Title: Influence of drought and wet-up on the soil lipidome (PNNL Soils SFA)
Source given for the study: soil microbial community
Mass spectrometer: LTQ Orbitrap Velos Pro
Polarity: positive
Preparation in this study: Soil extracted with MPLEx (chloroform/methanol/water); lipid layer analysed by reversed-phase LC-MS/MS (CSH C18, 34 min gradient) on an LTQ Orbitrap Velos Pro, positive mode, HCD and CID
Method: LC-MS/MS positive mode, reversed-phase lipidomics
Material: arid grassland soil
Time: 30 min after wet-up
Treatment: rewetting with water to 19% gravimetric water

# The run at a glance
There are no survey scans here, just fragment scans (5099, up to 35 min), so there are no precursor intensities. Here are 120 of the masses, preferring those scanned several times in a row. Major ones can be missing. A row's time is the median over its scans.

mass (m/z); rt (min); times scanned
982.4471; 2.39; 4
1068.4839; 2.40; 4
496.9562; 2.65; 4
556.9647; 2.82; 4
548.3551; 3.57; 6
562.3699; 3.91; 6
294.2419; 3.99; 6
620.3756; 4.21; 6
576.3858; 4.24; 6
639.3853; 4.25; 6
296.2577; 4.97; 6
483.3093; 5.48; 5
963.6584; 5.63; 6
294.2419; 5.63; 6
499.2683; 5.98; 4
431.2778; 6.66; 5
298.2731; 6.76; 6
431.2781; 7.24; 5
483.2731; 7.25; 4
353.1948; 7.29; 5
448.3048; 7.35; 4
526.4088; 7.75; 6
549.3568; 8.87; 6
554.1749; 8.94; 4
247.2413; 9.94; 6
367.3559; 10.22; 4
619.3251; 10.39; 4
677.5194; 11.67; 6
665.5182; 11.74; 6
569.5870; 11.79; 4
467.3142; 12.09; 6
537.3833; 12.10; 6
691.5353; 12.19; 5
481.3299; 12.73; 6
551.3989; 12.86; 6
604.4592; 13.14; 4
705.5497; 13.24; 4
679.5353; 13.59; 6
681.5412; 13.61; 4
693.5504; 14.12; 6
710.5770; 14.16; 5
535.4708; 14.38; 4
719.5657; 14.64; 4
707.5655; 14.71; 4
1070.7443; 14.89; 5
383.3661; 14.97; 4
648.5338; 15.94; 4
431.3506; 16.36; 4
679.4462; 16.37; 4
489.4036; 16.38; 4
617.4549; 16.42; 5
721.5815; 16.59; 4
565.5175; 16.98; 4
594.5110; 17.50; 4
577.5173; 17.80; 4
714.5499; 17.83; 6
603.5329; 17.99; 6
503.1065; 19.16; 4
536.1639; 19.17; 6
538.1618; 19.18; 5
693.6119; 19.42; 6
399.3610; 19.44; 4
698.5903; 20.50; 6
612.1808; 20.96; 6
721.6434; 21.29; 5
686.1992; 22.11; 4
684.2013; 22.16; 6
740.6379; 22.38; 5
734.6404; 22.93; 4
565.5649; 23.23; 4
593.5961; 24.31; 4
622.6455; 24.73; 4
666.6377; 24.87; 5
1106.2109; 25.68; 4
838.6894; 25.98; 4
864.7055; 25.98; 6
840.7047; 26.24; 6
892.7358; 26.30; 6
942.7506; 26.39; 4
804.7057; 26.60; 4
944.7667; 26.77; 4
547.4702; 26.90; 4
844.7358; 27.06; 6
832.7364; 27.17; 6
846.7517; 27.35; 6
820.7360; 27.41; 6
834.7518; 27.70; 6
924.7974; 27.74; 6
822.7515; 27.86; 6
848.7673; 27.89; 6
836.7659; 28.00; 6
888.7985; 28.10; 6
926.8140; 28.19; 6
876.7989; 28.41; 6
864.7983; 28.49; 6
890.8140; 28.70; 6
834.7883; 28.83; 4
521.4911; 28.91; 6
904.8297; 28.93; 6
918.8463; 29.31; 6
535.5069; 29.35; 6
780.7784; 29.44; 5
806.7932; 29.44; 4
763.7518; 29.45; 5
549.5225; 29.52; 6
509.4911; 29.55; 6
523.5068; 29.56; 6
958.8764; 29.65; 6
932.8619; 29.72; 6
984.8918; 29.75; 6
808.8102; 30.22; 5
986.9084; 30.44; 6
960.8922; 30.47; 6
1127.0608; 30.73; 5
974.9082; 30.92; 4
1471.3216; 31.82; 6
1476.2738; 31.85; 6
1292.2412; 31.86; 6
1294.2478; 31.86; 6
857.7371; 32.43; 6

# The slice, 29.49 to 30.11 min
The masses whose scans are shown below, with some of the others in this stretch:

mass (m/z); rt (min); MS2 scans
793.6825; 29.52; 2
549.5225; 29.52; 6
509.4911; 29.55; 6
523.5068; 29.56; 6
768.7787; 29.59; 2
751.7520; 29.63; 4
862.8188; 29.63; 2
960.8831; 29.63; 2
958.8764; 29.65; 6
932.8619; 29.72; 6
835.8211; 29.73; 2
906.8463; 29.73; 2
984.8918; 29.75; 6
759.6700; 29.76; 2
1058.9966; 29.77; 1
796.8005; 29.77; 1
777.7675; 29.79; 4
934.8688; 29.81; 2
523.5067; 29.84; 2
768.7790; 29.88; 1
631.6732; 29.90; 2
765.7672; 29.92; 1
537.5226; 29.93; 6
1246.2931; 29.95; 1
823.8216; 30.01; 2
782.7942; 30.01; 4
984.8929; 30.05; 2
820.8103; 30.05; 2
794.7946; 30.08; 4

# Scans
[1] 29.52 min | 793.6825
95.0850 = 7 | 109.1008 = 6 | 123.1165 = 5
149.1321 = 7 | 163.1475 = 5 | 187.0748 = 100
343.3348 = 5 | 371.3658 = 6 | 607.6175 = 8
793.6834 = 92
Likely formula C56H88O2 ([M+H]+, ion C56H89O2+). Class: Prenol lipids.
Assigned peaks: 95.0850: C7H11+; 109.1008: C8H13+; 123.1165: C9H15+; 149.1321: C11H17+; 163.1475: C12H19+; 187.0748: C12H11O2+; 343.3348: C25H43+; 371.3658: C27H47+; 607.6175: C44H79+; 793.6834: C56H89O2+ precursor

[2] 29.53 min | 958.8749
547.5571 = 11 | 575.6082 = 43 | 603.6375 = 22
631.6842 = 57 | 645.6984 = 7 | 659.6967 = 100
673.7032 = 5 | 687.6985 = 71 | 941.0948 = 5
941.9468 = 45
Ion formula probably C61H116NO6+.

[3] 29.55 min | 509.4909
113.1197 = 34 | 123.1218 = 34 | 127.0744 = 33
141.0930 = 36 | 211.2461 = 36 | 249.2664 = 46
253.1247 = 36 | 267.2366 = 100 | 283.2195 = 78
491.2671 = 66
Ion formula probably C33H65O3+. This scan alone may not settle the call. Much of the strong signal is not assigned to this ion.

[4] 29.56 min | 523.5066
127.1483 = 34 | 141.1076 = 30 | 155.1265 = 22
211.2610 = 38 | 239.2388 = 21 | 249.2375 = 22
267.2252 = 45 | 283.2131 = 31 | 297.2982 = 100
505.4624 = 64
Ion formula probably C34H67O3+.

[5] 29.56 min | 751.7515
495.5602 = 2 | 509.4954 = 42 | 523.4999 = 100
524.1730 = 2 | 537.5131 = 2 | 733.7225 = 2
Ion formula probably C49H99O4+. This scan alone may not settle the call. Much of the strong signal is not assigned to this ion.

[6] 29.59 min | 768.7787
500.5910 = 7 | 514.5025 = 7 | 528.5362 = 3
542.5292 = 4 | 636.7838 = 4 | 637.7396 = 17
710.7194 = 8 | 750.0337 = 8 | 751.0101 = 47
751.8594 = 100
Ion formula probably C49H102NO4+. Another ion of the same compound would help confirm this.

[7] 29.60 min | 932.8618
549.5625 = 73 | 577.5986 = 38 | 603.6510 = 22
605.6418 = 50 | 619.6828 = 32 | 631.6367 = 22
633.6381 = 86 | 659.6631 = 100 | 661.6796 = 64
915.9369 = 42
Ion formula probably C59H114NO6+.

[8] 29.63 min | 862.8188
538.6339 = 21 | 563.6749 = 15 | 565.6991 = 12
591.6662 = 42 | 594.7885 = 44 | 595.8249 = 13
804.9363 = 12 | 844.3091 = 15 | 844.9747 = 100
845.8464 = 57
Ion formula probably C55H108NO5+. This scan alone may not settle the call.

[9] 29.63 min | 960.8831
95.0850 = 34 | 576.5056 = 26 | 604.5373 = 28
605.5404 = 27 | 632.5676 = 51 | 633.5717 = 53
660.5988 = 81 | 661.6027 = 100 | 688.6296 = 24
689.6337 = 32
Ion formula probably C61H116NO6+. The selected precursor is its M+2 isotope peak.

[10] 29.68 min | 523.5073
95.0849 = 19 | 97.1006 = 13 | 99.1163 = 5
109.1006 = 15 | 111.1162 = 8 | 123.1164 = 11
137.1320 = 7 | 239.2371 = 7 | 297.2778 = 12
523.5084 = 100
Tentative formulas, best first: C34H67O3+, score 0.86. If right, neutral C34H66O3, [M+H]+. Under C34H67O3+: peaks explained: 297.2778 C19H37O2+, 239.2371 C16H31O+, 137.1320 C10H17+, 123.1164 C9H15+, 111.1162 C8H15+, 109.1006 C8H13+, 99.1163 C7H15+, 97.1006 C7H13+, 95.0849 C7H11+. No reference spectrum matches.

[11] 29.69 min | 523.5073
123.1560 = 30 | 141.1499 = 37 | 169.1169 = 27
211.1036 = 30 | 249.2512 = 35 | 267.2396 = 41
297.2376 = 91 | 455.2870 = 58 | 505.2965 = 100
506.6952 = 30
Ion formula probably C34H67O3+. This scan alone may not settle the call.

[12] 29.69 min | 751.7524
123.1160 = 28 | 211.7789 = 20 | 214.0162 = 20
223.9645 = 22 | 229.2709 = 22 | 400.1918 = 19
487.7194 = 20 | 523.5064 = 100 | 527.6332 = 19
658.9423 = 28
Ion formula probably C49H99O4+. This scan alone may not settle the call.

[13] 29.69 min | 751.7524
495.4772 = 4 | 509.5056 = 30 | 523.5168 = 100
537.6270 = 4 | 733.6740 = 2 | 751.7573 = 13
Ion formula probably C49H99O4+. This scan alone may not settle the call. Much of the strong signal is not assigned to this ion.

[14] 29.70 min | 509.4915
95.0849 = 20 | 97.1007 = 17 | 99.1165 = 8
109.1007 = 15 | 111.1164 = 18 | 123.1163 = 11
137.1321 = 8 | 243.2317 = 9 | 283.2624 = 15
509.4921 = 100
Ion formula probably C33H65O3+.
Assigned peaks: 95.0849: C7H11+; 97.1007: C7H13+; 99.1165: C7H15+; 109.1007: C8H13+; 111.1164: C8H15+; 123.1163: C9H15+; 137.1321: C10H17+; 243.2317: C15H31O2+; 283.2624: C18H35O2+; 509.4921: C33H65O3+ precursor

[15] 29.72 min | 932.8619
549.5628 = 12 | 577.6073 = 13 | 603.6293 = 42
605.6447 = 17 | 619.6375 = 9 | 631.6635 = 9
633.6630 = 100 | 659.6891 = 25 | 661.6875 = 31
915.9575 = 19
Ion formula probably C59H114NO6+.

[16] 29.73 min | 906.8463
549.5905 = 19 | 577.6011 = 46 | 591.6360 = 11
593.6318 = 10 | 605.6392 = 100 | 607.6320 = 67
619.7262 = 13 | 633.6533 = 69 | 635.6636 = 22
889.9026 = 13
Ion formula probably C57H112NO6+.

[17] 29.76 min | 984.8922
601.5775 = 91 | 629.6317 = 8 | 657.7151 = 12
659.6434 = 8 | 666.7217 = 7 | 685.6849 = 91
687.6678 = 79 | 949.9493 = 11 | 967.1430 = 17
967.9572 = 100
The ion is C63H118NO6+.

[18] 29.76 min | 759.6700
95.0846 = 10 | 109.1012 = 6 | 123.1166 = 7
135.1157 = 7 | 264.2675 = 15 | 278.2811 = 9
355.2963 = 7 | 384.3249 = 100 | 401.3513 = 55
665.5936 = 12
Low-mass fragments fit 135.1157 C10H15+, 123.1166 C9H15+, 109.1012 C8H13+, 95.0846 C7H11+. No formula scored well. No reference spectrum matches.

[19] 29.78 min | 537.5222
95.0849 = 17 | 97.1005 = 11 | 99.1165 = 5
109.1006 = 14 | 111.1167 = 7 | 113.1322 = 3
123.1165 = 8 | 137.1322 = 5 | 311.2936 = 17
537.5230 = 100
Tentative formulas, best first: C35H69O3+, score 0.86. If right, neutral C35H68O3, [M+H]+. Under C35H69O3+: assigned product ions: 311.2936 C20H39O2+, 137.1322 C10H17+, 123.1165 C9H15+, 113.1322 C8H17+, 111.1167 C8H15+, 109.1006 C8H13+, 99.1165 C7H15+, 97.1005 C7H13+, 95.0849 C7H11+. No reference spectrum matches.

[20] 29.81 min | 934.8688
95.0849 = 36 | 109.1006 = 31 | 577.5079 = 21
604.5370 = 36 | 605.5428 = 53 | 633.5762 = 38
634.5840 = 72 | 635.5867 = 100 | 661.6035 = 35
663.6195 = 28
Ion formula probably C59H114NO6+. The selected precursor is its M+2 isotope peak.

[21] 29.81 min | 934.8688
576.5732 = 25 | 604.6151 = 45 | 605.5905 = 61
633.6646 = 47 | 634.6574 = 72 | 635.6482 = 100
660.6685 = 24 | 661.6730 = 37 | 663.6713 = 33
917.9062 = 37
Ion formula probably C59H114NO6+. The selected precursor is its M+2 isotope peak.

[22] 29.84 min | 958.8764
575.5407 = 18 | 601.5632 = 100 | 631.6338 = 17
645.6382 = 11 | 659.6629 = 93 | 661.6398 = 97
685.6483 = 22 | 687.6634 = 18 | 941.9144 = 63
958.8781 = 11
Ion formula probably C61H116NO6+.

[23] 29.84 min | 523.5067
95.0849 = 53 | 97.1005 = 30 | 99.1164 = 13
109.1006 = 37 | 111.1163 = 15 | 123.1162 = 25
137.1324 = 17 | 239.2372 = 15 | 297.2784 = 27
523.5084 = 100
Tentative formulas, best first: C34H67O3+, score 0.80. If right, neutral C34H66O3, [M+H]+. Under C34H67O3+: fragments: 297.2784 C19H37O2+, 239.2372 C16H31O+, 137.1324 C10H17+, 123.1162 C9H15+, 111.1163 C8H15+, 109.1006 C8H13+, 99.1164 C7H15+, 97.1005 C7H13+, 95.0849 C7H11+. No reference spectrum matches.

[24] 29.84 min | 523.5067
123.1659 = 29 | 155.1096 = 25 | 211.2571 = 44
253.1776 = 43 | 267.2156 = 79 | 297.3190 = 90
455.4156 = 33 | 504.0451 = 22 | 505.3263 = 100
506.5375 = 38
Ion formula probably C34H67O3+. This scan alone may not settle the call.

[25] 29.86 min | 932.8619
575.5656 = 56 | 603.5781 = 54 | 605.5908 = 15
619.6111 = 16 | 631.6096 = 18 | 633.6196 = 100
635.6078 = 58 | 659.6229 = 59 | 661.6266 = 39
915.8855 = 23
Ion formula probably C59H114NO6+.

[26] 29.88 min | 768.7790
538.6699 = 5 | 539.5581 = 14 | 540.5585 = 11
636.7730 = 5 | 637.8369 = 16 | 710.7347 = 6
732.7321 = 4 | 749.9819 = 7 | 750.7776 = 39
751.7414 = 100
Ion formula probably C49H102NO4+. Another ion of the same compound would help confirm this.

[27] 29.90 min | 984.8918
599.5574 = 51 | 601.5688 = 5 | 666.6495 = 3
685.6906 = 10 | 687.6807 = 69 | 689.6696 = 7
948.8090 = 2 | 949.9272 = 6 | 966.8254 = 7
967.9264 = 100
Ion formula probably C63H118NO6+.

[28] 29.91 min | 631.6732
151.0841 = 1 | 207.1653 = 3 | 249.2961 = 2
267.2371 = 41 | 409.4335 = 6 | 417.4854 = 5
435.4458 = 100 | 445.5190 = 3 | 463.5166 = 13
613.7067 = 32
The ion is C44H87O+. This scan alone may not settle the call. Much of the strong signal is not assigned to this ion.

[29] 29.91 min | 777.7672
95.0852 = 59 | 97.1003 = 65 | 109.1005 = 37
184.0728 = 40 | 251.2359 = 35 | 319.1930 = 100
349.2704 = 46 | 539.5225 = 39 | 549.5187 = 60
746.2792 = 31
Low-mass fragments fit 109.1005 C8H13+, 97.1003 C7H13+, 95.0852 C7H11+. No formula scored well. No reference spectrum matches.

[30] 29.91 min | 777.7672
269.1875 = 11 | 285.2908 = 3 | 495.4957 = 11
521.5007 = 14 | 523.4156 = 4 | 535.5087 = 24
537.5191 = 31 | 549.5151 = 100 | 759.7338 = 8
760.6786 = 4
Ion formula probably C51H101O4+. This scan alone may not settle the call.

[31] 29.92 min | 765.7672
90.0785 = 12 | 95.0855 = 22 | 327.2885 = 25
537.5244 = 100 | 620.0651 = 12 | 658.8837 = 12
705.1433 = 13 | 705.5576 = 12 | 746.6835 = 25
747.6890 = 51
Ion formula probably C50H101O4+.

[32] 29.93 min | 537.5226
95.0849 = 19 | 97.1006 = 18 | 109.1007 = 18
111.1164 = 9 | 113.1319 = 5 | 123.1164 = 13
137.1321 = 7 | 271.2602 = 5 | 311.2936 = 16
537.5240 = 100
Tentative formulas, best first: C35H69O3+, score 0.80. If right, neutral C35H68O3, [M+H]+. Under C35H69O3+: assigned product ions: 311.2936 C20H39O2+, 137.1321 C10H17+, 123.1164 C9H15+, 113.1319 C8H17+, 111.1164 C8H15+, 109.1007 C8H13+, 97.1006 C7H13+, 95.0849 C7H11+. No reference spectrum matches.

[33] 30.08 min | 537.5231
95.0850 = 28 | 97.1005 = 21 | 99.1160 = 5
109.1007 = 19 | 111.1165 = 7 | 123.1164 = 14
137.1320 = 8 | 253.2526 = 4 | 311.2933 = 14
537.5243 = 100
Tentative formulas, best first: C35H69O3+, score 0.83. If right, neutral C35H68O3, [M+H]+. Under C35H69O3+: fragments: 311.2933 C20H39O2+, 253.2526 C17H33O+, 137.1320 C10H17+, 123.1164 C9H15+, 111.1165 C8H15+, 109.1007 C8H13+, 99.1160 C7H15+, 97.1005 C7H13+, 95.0850 C7H11+. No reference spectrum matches.

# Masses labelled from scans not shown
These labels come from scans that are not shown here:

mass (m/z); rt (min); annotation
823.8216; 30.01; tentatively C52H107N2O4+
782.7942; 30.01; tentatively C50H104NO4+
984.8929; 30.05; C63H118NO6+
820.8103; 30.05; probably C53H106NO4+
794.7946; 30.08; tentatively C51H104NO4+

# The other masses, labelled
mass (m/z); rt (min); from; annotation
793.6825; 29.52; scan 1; probably C56H88O2 [M+H]+
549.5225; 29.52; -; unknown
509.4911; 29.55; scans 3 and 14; tentatively C33H65O3+ (the spectrum may be mixed)
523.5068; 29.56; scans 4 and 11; tentatively C34H67O3+
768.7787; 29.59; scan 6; tentatively C49H102NO4+
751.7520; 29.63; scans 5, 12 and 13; tentatively C49H99O4+ (the spectrum may be mixed)
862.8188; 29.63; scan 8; tentatively C55H108NO5+
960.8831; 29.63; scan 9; perhaps an isotope peak of C61H116NO6+
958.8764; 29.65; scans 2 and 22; tentatively C61H116NO6+
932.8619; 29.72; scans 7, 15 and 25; tentatively C59H114NO6+
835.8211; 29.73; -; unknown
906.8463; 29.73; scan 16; tentatively C57H112NO6+
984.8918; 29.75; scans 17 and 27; probably C63H118NO6+
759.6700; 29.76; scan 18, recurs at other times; unknown (perhaps background, or a peak's tail)
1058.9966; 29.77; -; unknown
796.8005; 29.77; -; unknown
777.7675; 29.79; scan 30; tentatively C51H101O4+
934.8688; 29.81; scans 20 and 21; perhaps an isotope peak of C59H114NO6+
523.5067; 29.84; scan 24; tentatively C34H67O3+
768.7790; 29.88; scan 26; tentatively C49H102NO4+
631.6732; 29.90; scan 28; probably C44H87O+ (the spectrum may be mixed)
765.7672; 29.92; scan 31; tentatively C50H101O4+
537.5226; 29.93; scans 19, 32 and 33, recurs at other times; unknown (perhaps background, or a peak's tail)
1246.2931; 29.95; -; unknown